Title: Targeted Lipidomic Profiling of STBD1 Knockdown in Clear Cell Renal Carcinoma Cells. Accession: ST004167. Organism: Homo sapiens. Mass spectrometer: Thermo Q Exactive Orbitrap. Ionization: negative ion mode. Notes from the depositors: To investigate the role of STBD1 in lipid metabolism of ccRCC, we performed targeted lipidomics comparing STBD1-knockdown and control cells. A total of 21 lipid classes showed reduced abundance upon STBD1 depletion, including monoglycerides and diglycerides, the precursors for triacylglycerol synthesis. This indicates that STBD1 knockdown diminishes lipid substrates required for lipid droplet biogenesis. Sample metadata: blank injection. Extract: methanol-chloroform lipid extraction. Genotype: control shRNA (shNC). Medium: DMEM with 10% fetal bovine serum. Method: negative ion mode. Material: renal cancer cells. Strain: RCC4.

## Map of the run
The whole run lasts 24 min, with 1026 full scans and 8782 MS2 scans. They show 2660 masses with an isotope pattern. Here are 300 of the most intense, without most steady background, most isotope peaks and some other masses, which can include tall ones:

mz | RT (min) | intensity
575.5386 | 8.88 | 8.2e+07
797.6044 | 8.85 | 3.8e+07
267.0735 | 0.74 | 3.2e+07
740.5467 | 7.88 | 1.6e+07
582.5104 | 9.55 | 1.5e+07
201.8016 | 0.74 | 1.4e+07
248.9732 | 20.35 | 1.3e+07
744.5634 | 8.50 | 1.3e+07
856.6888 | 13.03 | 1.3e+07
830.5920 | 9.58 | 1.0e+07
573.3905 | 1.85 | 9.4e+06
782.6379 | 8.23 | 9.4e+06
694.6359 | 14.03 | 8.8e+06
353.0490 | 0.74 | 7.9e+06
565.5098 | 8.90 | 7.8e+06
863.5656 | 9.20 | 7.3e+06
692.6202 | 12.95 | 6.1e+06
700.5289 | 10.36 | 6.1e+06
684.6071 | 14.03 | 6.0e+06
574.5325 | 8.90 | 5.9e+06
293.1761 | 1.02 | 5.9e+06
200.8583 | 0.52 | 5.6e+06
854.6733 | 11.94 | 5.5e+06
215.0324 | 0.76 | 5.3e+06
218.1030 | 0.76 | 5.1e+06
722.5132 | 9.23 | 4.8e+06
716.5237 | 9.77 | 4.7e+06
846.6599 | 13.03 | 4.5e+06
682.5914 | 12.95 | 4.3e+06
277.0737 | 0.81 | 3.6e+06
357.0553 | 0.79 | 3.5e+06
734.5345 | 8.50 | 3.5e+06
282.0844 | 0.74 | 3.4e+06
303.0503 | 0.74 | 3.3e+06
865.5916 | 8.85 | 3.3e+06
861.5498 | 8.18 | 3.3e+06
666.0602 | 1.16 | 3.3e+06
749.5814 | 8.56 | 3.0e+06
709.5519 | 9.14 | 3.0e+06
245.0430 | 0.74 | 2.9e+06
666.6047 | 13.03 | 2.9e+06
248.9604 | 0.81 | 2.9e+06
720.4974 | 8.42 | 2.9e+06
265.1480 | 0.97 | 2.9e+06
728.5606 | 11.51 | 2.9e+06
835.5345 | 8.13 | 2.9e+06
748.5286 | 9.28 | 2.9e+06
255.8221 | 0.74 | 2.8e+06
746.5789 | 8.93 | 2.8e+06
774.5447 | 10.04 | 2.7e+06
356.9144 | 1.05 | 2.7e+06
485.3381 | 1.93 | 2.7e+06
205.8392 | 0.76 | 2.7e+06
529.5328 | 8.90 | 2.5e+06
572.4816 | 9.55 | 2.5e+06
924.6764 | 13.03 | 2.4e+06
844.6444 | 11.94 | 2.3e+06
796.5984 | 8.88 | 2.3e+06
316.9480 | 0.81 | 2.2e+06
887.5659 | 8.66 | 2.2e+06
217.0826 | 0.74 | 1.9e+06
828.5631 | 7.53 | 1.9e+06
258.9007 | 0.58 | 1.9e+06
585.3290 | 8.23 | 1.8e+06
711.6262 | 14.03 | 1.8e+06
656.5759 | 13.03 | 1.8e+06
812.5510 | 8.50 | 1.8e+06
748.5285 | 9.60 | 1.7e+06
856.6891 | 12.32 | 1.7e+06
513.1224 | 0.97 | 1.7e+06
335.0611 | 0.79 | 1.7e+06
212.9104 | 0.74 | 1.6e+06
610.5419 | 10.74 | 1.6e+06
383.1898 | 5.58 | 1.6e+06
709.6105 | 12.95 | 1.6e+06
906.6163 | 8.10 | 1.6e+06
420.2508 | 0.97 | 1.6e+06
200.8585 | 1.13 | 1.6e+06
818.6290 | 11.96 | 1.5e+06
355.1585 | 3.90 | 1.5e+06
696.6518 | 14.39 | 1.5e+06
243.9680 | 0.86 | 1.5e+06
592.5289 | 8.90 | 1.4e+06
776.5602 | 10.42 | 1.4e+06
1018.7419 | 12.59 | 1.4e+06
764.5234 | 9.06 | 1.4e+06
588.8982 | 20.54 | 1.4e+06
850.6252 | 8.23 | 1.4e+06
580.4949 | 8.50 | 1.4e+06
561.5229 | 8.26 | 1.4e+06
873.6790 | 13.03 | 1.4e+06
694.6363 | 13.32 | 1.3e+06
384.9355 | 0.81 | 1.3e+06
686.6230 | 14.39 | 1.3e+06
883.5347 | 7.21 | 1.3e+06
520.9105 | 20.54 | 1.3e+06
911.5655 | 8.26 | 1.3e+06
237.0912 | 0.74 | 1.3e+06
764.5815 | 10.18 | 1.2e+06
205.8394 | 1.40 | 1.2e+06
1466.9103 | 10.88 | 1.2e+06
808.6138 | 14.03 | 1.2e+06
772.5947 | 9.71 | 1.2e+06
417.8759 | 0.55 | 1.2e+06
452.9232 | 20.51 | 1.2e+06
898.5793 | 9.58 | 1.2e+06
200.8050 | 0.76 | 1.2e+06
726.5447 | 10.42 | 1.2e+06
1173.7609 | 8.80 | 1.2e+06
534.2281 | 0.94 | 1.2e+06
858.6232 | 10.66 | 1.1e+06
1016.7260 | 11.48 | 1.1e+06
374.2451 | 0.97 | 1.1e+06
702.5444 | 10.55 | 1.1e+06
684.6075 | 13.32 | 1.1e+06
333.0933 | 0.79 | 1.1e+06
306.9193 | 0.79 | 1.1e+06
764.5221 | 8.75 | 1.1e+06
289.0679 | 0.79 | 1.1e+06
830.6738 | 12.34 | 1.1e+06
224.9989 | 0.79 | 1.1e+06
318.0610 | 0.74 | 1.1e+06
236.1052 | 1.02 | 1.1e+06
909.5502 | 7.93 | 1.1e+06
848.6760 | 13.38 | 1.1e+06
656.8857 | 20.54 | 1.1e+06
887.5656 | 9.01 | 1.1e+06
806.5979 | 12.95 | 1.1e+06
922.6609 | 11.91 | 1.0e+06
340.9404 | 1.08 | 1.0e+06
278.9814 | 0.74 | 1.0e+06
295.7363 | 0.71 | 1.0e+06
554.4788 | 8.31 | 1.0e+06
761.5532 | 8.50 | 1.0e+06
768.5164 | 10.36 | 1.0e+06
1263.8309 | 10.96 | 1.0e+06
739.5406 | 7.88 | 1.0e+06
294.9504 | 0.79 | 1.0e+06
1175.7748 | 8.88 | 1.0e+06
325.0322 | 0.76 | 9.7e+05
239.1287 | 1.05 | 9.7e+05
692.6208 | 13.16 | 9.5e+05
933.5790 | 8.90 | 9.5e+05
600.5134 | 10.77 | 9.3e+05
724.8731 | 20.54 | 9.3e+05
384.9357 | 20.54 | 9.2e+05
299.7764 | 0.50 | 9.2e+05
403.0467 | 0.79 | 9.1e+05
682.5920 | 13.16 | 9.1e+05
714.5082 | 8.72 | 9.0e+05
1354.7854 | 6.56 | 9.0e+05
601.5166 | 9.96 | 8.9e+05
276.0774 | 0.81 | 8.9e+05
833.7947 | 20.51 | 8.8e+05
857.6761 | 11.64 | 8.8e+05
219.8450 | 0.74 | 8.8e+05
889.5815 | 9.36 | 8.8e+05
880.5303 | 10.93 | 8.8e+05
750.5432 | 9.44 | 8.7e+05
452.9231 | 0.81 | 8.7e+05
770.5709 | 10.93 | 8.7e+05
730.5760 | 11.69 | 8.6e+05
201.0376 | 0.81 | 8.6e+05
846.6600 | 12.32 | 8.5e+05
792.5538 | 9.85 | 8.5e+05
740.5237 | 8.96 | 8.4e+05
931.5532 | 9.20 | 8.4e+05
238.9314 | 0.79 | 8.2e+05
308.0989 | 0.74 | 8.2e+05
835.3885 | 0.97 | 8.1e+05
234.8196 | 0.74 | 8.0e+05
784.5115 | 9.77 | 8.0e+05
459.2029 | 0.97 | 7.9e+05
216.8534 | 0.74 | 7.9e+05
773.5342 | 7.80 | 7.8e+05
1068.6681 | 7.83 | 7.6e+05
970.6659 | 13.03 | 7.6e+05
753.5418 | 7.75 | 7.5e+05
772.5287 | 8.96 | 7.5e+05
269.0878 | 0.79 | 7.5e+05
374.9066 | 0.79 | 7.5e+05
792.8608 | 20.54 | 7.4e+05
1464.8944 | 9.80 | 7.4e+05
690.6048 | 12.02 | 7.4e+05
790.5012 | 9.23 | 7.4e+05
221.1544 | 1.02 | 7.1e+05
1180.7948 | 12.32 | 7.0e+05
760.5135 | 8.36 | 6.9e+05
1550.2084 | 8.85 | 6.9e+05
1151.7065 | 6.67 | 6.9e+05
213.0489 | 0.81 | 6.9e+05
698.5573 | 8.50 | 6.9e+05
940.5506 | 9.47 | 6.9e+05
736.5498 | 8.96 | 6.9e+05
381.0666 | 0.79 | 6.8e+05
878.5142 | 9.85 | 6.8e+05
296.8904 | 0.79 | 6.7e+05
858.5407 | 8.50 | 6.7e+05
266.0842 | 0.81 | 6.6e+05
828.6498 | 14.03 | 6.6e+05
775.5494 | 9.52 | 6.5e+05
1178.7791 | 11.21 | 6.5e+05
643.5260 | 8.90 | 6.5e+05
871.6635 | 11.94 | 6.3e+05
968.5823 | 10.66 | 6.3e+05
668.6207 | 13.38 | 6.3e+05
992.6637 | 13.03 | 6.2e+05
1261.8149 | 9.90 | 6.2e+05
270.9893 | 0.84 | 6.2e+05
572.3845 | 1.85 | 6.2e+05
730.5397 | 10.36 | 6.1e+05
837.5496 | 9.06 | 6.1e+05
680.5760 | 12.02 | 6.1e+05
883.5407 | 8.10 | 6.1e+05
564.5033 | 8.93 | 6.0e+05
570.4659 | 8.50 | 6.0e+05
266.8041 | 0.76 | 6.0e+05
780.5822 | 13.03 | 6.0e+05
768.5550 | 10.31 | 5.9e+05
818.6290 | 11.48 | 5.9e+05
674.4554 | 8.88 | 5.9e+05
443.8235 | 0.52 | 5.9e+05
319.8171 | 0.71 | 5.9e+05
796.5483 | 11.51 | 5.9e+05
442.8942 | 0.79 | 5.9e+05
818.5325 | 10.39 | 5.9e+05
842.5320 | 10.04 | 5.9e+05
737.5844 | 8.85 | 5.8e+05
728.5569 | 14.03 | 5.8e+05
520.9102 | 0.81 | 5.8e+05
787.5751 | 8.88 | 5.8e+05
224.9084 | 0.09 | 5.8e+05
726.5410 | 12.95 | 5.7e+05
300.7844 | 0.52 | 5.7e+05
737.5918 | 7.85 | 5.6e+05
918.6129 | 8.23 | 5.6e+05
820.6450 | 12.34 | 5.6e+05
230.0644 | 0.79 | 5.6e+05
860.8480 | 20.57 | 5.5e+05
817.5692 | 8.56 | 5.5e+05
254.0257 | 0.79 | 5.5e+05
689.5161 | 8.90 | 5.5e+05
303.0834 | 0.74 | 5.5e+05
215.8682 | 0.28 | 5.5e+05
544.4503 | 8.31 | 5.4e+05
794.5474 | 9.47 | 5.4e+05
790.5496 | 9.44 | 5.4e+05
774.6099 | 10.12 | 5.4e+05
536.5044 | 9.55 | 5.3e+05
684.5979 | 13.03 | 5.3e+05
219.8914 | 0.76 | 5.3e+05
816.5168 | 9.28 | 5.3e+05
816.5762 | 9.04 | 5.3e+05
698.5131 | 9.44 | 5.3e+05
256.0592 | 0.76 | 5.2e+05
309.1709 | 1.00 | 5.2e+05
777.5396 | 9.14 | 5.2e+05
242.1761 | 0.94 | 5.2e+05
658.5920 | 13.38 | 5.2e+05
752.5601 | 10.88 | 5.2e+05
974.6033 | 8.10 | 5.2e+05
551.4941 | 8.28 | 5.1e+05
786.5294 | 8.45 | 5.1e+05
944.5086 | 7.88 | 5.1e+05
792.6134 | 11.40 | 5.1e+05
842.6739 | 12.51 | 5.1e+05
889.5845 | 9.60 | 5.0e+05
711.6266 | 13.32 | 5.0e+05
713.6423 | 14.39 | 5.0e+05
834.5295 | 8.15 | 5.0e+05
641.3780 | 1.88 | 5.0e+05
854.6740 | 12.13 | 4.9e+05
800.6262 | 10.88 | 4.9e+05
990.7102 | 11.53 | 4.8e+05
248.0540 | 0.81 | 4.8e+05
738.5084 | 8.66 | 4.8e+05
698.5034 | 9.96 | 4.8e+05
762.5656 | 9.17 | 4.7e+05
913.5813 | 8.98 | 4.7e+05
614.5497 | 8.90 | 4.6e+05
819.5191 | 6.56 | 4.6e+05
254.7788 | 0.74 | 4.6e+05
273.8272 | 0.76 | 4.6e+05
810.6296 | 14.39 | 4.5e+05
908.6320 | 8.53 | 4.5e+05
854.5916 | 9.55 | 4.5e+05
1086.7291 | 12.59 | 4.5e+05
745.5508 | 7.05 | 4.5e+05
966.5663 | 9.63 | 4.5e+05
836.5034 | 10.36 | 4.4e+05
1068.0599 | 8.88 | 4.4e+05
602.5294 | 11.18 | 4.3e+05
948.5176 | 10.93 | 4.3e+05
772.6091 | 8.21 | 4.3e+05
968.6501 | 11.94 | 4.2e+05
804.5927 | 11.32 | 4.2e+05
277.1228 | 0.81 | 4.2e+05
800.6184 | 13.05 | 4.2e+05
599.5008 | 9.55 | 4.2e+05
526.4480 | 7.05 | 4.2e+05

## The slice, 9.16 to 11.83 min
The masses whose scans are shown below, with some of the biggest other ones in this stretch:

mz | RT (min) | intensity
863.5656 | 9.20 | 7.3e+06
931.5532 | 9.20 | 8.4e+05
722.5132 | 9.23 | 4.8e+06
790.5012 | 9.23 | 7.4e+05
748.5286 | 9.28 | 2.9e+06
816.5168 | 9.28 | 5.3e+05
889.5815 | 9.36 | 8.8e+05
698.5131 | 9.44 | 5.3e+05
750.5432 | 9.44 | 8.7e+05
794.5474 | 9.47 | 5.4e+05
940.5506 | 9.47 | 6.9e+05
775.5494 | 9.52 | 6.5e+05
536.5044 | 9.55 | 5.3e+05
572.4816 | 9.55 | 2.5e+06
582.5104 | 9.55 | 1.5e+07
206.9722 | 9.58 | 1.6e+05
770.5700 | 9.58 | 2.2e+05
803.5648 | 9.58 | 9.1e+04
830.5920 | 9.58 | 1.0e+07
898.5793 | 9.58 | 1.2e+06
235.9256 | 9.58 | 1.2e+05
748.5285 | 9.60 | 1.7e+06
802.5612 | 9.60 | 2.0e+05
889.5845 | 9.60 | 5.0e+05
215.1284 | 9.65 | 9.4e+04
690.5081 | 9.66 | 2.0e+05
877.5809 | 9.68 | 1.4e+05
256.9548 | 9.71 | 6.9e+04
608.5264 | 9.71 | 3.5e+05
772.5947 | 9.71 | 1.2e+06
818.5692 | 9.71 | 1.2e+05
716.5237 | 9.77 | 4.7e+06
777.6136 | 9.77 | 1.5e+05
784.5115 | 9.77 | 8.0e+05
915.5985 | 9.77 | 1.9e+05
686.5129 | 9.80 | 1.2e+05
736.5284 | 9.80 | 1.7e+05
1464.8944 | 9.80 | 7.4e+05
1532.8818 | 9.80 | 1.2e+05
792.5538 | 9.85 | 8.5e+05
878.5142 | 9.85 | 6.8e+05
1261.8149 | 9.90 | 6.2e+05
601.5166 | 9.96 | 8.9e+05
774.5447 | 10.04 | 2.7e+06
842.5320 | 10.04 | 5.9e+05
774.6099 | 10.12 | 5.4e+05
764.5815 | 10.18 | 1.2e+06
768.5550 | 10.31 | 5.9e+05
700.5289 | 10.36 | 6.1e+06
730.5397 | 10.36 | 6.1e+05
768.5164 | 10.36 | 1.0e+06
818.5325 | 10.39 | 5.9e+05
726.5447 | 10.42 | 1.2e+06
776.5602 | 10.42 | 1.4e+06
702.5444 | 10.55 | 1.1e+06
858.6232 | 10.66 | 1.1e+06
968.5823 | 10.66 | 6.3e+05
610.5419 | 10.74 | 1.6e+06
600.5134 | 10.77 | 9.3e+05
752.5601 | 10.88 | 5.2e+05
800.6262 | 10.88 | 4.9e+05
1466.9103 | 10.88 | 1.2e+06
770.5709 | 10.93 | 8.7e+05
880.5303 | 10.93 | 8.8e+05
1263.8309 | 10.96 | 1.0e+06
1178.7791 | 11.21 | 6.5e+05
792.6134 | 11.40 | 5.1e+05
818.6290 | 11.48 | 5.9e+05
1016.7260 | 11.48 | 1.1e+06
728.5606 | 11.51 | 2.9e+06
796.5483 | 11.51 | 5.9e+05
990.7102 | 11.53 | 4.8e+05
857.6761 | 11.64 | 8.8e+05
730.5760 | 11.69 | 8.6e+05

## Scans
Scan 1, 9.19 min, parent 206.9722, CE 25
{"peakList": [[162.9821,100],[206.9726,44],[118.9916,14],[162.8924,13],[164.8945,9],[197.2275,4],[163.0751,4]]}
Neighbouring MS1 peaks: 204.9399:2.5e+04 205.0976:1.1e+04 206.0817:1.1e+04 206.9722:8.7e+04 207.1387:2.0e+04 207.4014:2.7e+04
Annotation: Likely inorganic or metal-containing ion. Estimated probability 0.80.

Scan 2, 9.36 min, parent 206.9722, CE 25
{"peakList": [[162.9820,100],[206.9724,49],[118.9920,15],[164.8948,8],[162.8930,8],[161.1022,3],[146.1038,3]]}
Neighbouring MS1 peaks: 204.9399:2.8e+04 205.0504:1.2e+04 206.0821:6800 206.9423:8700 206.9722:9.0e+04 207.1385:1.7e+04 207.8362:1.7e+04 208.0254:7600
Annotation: Likely inorganic or metal-containing ion. Estimated probability 0.80.

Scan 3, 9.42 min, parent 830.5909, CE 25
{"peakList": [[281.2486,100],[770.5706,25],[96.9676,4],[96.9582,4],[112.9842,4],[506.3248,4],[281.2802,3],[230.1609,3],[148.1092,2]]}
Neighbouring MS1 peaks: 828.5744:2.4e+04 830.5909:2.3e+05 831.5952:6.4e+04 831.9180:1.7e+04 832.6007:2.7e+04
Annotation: Assigned product ions: 770.5706 C43H81NO8P-, 281.2486 C18H33O2-. Lipid: PC 18:1_18:1 (C44H84NO8P, [M+HCOO]-). Double-bond positions are not determined.

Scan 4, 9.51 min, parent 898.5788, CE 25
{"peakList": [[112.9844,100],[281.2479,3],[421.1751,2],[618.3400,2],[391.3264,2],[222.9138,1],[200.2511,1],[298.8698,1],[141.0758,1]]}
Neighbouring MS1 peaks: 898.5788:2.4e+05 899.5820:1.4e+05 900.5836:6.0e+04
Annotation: Elutes with scan 3, and the two masses fit one molecule, C44H84NO8P, as [M+HCOO]- there and [M+HCOO+HCOONa]- here. That would make the ion C46H86NNaO12P-.

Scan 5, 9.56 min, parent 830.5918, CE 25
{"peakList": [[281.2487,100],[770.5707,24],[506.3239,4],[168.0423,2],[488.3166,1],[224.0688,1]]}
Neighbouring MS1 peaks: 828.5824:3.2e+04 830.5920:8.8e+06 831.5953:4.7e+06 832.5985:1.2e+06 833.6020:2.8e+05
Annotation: Peaks explained: 770.5707 C43H81NO8P-, 281.2487 C18H33O2-. Lipid: PC 18:1_18:1 (C44H84NO8P, [M+HCOO]-). Chain lengths come from the fragments; sn-positions and double-bond positions are open.

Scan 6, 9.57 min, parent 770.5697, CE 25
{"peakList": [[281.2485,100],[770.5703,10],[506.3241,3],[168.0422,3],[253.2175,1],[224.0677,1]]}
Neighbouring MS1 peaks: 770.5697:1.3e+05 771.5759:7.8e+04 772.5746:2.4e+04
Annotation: Appears at about the same time as scan 3, whose fragments include this mass, so it may be a piece broken off in the ion source. From this scan alone: Ion formula C43H81NO8P-; adduct and structure open. Estimated probability 0.97.

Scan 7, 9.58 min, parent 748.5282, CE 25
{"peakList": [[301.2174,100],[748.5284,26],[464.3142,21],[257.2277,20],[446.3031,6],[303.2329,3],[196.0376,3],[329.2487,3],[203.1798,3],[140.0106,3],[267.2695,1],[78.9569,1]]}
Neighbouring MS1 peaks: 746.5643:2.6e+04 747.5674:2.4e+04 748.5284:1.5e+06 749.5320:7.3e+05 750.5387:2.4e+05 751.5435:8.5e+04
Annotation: Assigned ions: 464.3142 C23H47NO6P-, 301.2174 C20H29O2-. Ion formula C43H75NO7P-; adduct and structure open. Estimated probability 1.00.

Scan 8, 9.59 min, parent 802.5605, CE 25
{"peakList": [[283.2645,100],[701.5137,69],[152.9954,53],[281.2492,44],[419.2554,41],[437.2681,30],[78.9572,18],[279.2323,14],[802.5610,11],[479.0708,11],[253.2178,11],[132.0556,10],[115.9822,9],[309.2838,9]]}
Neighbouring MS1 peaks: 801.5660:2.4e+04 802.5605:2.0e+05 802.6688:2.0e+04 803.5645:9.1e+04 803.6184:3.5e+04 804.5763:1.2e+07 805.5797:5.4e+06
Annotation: Peaks explained: 701.5137 C39H74O8P-, 283.2645 C18H35O2-, 152.9954 C3H6O5P-. C43H81NO10P-; most likely C43H82NO10P as [M-H]-. No structure assigned. Estimated probability 0.95.

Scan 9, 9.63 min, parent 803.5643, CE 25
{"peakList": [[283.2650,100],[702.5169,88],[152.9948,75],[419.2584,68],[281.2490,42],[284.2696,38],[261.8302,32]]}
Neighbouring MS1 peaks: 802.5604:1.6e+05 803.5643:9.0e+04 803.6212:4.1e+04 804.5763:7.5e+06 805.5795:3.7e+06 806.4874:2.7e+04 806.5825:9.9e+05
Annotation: Likely the lipid PS 37:1 (C43H82NO10P, [M-H]-). What was isolated is the M+1 isotope of that ion. Estimated probability 0.78.

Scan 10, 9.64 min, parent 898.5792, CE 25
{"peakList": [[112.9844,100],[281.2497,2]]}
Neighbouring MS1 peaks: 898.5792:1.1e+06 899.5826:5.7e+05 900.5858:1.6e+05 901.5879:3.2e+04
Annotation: This mass peaks at the same time as that of scan 3, and the two masses fit one molecule, C44H84NO8P, as [M+HCOO]- there and [M+HCOO+HCOONa]- here. That would make the ion C46H86NNaO12P-.

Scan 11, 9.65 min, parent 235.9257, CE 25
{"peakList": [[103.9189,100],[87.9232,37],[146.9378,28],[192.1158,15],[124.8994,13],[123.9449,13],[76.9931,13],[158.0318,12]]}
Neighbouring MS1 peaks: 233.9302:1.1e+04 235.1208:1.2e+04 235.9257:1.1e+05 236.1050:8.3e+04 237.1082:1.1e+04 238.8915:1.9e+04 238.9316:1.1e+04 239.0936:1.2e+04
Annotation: Likely inorganic or metal-containing ion. Estimated probability 0.80.

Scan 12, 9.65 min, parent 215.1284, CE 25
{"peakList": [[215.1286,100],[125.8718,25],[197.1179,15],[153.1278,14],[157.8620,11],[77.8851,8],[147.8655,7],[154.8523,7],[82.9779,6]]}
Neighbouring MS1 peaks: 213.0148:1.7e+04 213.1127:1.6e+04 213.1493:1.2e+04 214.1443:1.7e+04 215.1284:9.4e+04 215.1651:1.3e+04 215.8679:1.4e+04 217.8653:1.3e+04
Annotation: Neutral losses: H2O to 197.1179. Fragment formulas: 197.1179 C11H17O3-, 153.1278 C10H17O-. C11H19O4-; most likely C11H20O4 as [M-H]-. No structure assigned.

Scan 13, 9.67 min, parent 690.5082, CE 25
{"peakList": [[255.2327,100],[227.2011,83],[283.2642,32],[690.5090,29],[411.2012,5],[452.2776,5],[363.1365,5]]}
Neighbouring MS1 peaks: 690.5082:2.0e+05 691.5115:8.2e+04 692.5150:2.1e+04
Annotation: Peaks explained: 452.2776 C21H43NO7P-, 283.2642 C18H35O2-, 255.2327 C16H31O2-, 227.2011 C14H27O2-. Ion formula C37H73NO8P-; adduct and structure open. Estimated probability 1.00.

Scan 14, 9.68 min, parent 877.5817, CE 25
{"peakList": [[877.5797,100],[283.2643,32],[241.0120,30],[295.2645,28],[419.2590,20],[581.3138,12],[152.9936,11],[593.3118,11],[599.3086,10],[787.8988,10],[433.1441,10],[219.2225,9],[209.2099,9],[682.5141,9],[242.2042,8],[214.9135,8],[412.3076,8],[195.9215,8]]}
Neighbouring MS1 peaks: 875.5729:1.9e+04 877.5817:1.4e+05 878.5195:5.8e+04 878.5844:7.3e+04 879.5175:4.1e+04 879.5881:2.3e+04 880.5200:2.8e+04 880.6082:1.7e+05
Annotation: Fragment formulas: 419.2590 C28H35O3-, 295.2645 C19H35O2-, 283.2643 C18H35O2-, 241.0120 C6H10O8P-. PI 18:0_19:1, C46H87O13P, [M-H]-; phosphatidylinositol by its class-specific fragments.

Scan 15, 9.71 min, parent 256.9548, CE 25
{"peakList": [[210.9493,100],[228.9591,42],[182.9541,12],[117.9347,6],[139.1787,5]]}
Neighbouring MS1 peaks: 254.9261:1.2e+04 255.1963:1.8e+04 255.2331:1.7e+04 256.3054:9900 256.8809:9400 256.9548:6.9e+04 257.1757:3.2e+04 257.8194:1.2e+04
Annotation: Likely inorganic or metal-containing ion. Estimated probability 0.80.

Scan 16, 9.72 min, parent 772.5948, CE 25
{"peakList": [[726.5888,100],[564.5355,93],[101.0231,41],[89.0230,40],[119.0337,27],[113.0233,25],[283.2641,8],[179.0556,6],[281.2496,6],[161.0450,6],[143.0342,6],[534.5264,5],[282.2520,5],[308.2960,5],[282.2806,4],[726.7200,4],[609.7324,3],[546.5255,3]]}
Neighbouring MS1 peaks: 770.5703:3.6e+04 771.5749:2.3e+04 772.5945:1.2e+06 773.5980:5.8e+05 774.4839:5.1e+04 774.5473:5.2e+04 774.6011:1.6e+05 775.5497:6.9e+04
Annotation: Ion formula C43H82NO10-; adduct and structure open. Estimated probability 1.00. Likely class: Sphingolipids.

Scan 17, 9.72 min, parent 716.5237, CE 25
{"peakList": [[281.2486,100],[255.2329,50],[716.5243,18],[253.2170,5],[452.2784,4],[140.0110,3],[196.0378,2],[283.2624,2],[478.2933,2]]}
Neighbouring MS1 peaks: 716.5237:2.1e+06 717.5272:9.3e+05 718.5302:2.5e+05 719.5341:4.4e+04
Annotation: Fragments: 281.2486 C18H33O2-, 255.2329 C16H31O2-. PE 16:0_18:1, C39H76NO8P, [M-H]-; phosphatidylethanolamine by its class-specific fragments.

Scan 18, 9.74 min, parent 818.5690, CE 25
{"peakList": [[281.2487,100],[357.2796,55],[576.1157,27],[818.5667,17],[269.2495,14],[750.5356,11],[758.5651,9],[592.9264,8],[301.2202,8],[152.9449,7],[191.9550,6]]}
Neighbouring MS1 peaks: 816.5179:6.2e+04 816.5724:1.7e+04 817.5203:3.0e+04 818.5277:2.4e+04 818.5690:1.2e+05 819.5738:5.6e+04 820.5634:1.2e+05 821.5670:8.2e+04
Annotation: Peaks explained: 357.2796 C24H37O2-, 281.2487 C18H33O2-. Tentative composition C47H81NO8P-. Estimated probability 0.65.

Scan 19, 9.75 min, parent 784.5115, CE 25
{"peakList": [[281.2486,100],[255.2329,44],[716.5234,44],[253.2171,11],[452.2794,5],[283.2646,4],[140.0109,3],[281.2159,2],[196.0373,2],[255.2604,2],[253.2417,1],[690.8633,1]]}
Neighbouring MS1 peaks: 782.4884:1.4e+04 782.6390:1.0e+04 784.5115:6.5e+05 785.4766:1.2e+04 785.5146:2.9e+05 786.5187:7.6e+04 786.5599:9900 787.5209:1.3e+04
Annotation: Appears at about the same time as scan 17, and together they fit one molecule, C39H76NO8P, as [M-H]- there and [M-H+HCOONa]- here. Likely the lipid PE 34:1 (C39H76NO8P, [M-H+HCOONa]-). Another ion of the same compound would help confirm this. Estimated probability 0.78.

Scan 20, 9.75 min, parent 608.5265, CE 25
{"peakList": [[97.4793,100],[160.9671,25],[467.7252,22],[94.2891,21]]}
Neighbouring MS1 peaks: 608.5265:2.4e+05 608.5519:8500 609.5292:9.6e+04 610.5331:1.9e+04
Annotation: Tentative composition C37H70NO5-. This scan alone may not settle the call. Some main peaks are unassigned, so the spectrum may be mixed.

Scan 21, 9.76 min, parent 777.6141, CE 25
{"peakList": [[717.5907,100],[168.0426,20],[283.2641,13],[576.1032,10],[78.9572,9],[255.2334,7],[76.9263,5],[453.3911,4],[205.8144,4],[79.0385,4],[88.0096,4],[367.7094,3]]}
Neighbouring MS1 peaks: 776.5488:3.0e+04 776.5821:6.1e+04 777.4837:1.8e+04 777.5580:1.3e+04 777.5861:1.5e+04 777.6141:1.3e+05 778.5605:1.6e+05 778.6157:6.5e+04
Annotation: Fragment formulas: 717.5907 C40H82N2O6P-, 283.2641 C18H35O2-, 255.2334 C16H31O2-, 168.0426 C4H11NO4P-. [M+HCOO]- of SM 36:0;O2, C41H85N2O6P (rule-based lipid annotation).

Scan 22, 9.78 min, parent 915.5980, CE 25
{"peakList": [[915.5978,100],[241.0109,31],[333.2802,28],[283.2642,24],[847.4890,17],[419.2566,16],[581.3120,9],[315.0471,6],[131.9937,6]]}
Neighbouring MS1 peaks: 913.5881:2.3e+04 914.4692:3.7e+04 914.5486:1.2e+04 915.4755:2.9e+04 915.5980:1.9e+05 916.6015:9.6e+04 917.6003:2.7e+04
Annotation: Fragment formulas: 419.2566 C21H40O6P-, 333.2802 C22H37O2-, 283.2642 C18H35O2-, 241.0109 C6H10O8P-. The fragments point to phosphatidylinositol: PI 18:0_22:3, C49H89O13P, [M-H]-. Double-bond positions are not determined.

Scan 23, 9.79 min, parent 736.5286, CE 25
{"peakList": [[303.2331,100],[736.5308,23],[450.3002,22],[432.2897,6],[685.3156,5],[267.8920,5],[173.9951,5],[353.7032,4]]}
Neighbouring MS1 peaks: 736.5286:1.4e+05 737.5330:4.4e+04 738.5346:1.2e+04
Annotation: Peaks explained: 303.2331 C20H31O2-, 173.9951 C5H5NO4P-. Tentative composition C42H75NO7P-.

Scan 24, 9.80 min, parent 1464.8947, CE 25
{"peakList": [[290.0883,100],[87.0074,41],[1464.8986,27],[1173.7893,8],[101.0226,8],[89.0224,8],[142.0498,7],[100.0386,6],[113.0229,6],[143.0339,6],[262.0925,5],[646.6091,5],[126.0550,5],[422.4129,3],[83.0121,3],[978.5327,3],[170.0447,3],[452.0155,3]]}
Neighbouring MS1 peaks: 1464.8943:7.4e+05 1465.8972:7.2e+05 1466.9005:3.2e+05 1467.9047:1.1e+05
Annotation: Fragment formulas: 1173.7893 C63H113O19-, 290.0883 C11H16NO8-. C73H130N3O26-; most likely C73H131N3O26 as [M-H]-. No structure assigned. Estimated probability 0.75.

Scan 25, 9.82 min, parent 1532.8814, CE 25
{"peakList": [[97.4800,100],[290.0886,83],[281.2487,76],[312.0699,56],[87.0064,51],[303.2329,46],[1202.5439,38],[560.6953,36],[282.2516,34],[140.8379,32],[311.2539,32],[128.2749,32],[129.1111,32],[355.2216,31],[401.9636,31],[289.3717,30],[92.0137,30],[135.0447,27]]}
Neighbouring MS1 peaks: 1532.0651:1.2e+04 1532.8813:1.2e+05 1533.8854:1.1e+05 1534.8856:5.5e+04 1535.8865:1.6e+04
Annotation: Comes out with scan 24, and together they fit one molecule, C73H131N3O26, as [M-H]- there and [M-H+HCOONa]- here. The ion is then C74H131N3NaO28-.

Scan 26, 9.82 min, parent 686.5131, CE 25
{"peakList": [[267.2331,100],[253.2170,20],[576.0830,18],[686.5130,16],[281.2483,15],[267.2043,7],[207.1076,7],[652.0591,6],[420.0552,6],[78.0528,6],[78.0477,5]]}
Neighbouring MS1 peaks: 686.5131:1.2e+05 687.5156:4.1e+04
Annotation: Assigned product ions: 267.2331 C17H31O2-, 253.2170 C16H29O2-. C38H73NO7P-; most likely C38H74NO7P as [M-H]-. No structure assigned. Estimated probability 0.95. Likely class: Glycerophospholipids.

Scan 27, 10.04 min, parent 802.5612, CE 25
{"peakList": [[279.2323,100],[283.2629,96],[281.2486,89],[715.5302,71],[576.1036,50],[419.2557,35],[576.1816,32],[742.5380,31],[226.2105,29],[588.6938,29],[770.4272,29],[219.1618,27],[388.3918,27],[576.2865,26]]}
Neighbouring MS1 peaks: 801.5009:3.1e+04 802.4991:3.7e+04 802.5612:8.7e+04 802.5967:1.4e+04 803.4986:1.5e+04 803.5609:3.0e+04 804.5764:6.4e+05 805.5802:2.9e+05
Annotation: Neutral losses: C2H4O2 to 742.5380. Peaks explained: 742.5380 C41H77NO8P-, 419.2557 C21H40O6P-, 281.2486 C18H33O2-, 279.2323 C18H31O2-. Ion formula C43H81NO10P-; adduct and structure open.

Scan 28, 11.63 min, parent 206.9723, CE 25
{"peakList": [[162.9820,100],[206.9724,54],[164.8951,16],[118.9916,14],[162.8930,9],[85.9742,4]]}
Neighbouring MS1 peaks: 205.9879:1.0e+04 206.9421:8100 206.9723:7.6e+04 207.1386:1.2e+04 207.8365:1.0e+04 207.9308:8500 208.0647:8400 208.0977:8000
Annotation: Likely inorganic or metal-containing ion. Estimated probability 0.80.

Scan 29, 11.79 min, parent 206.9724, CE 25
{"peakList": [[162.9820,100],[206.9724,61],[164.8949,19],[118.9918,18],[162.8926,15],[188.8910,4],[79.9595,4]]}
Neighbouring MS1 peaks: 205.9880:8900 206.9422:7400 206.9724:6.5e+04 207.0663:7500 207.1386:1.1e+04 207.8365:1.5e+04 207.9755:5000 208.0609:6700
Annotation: Likely inorganic or metal-containing ion. Estimated probability 0.80.

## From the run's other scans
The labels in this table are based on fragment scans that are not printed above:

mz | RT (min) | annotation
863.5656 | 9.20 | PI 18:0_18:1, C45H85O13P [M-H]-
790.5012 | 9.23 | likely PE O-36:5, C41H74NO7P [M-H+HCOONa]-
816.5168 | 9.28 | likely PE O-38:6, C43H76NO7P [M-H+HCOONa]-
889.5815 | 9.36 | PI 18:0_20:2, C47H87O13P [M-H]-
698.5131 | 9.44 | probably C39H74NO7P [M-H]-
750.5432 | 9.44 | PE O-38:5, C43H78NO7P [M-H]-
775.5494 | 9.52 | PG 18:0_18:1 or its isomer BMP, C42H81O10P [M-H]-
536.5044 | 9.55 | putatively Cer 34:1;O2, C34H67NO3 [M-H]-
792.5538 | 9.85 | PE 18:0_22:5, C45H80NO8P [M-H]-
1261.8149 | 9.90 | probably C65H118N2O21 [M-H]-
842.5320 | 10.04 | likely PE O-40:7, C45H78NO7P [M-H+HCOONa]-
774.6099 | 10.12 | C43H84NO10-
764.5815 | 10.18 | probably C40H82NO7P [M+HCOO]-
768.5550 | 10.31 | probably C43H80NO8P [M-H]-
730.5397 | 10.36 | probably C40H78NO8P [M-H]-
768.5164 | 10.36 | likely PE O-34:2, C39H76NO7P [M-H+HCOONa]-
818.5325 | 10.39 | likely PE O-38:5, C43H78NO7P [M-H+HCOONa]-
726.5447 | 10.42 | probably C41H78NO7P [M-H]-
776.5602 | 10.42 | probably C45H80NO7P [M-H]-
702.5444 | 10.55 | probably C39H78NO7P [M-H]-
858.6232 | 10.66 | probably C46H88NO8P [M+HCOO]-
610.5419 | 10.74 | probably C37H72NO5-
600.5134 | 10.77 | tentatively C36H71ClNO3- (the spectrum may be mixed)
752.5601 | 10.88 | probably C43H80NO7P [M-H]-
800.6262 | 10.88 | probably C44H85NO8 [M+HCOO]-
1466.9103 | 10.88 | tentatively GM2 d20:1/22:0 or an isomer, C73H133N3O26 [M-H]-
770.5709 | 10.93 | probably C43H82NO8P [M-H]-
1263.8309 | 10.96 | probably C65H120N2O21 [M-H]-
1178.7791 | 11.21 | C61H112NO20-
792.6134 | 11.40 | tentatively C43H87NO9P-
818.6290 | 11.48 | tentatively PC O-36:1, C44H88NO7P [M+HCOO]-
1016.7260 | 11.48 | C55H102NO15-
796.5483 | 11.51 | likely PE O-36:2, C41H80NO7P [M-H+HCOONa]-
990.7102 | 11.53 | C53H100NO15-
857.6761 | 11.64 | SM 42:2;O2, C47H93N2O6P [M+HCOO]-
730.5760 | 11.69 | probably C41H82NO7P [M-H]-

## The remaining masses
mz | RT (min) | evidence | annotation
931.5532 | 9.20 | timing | probably [M-H+HCOONa]- of the molecule that gives 863.5656 (PI 18:0_18:1)
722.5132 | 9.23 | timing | probably [M-H]- of the molecule that gives 790.5012 (likely PE O-36:5)
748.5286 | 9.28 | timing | probably [M-H]- of the molecule that gives 816.5168 (likely PE O-38:6)
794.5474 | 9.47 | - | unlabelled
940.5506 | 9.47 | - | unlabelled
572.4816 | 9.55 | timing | probably [M+Cl]- of the molecule that gives 536.5044 (putatively Cer 34:1;O2)
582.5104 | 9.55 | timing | probably [M+HCOO]- of the molecule that gives 536.5044 (putatively Cer 34:1;O2)
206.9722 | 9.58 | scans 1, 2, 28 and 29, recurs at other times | probably an inorganic or metal-containing ion (perhaps background, or a peak's tail)
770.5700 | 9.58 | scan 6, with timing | C43H81NO8P-, probably an in-source fragment of the molecule that gives 830.5920 (PC 18:1_18:1)
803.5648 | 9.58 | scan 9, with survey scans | probably an isotope peak of 802.5612
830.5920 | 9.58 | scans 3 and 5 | PC 18:1_18:1, C44H84NO8P [M+HCOO]-
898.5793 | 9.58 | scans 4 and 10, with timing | probably [M+HCOO+HCOONa]- of the molecule that gives 830.5920 (PC 18:1_18:1)
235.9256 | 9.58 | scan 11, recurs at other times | probably an inorganic or metal-containing ion (perhaps background, or a peak's tail)
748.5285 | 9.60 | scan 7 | C43H75NO7P-
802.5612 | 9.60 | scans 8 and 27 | probably C43H82NO10P [M-H]-
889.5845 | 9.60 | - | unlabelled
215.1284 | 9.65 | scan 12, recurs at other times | probably C11H20O4 [M-H]- (perhaps background, or a peak's tail)
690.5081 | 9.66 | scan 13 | C37H73NO8P-
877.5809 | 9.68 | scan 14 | PI 18:0_19:1, C46H87O13P [M-H]-
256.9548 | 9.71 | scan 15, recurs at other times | probably an inorganic or metal-containing ion (perhaps background, or a peak's tail)
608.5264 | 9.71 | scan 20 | tentatively C37H70NO5- (the spectrum may be mixed)
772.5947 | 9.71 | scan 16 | C43H82NO10-
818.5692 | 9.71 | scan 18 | tentatively C47H81NO8P-
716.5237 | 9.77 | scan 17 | PE 16:0_18:1, C39H76NO8P [M-H]-
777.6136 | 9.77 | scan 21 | SM 36:0;O2, C41H85N2O6P [M+HCOO]-
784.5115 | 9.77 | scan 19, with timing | probably [M-H+HCOONa]- of the molecule that gives 716.5237 (PE 16:0_18:1)
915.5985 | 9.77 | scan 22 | PI 18:0_22:3, C49H89O13P [M-H]-
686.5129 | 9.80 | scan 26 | probably C38H74NO7P [M-H]-
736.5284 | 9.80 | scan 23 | tentatively C42H75NO7P-
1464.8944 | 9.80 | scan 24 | probably C73H131N3O26 [M-H]-
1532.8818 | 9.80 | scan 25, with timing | probably [M-H+HCOONa]- of the molecule that gives 1464.8944 (C73H131N3O26)
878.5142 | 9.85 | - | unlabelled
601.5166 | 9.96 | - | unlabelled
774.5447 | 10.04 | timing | probably [M-H]- of the molecule that gives 842.5320 (likely PE O-40:7)
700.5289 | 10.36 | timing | probably [M-H]- of the molecule that gives 768.5164 (likely PE O-34:2)
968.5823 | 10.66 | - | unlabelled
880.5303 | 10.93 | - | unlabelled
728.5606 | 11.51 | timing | probably [M-H]- of the molecule that gives 796.5483 (likely PE O-36:2)

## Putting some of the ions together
- At 9.20 min, 2 masses probably come from one molecule, PI 18:0_18:1 (C45H85O13P): 863.5656 [M-H]- and 931.5532 [M-H+HCOONa]-.
- At 9.23 min, 2 masses probably come from one molecule, likely PE O-36:5 (C41H74NO7P): 790.5012 [M-H+HCOONa]- and 722.5132 [M-H]-.
- At 9.28 min, 2 masses probably come from one molecule, likely PE O-38:6 (C43H76NO7P): 816.5168 [M-H+HCOONa]- and 748.5286 [M-H]-.
- At 9.55 min, 3 masses probably come from one molecule, putatively Cer 34:1;O2 (C34H67NO3): 536.5044 [M-H]-, 582.5104 [M+HCOO]- and 572.4816 [M+Cl]-.
- At 9.58 min, 3 masses probably come from one molecule, PC 18:1_18:1 (C44H84NO8P): 830.5920 [M+HCOO]-, 898.5793 [M+HCOO+HCOONa]- and 770.5700 fragment.
- At 9.77 min, 2 masses probably come from one molecule, PE 16:0_18:1 (C39H76NO8P): 716.5237 [M-H]- and 784.5115 [M-H+HCOONa]-.
- At 9.80 min, 2 masses probably come from one molecule, C73H131N3O26: 1464.8944 [M-H]- and 1532.8818 [M-H+HCOONa]-.
- At 10.04 min, 2 masses probably come from one molecule, likely PE O-40:7 (C45H78NO7P): 842.5320 [M-H+HCOONa]- and 774.5447 [M-H]-.
- At 10.36 min, 2 masses probably come from one molecule, likely PE O-34:2 (C39H76NO7P): 768.5164 [M-H+HCOONa]- and 700.5289 [M-H]-.
- At 11.51 min, 2 masses probably come from one molecule, likely PE O-36:2 (C41H80NO7P): 796.5483 [M-H+HCOONa]- and 728.5606 [M-H]-.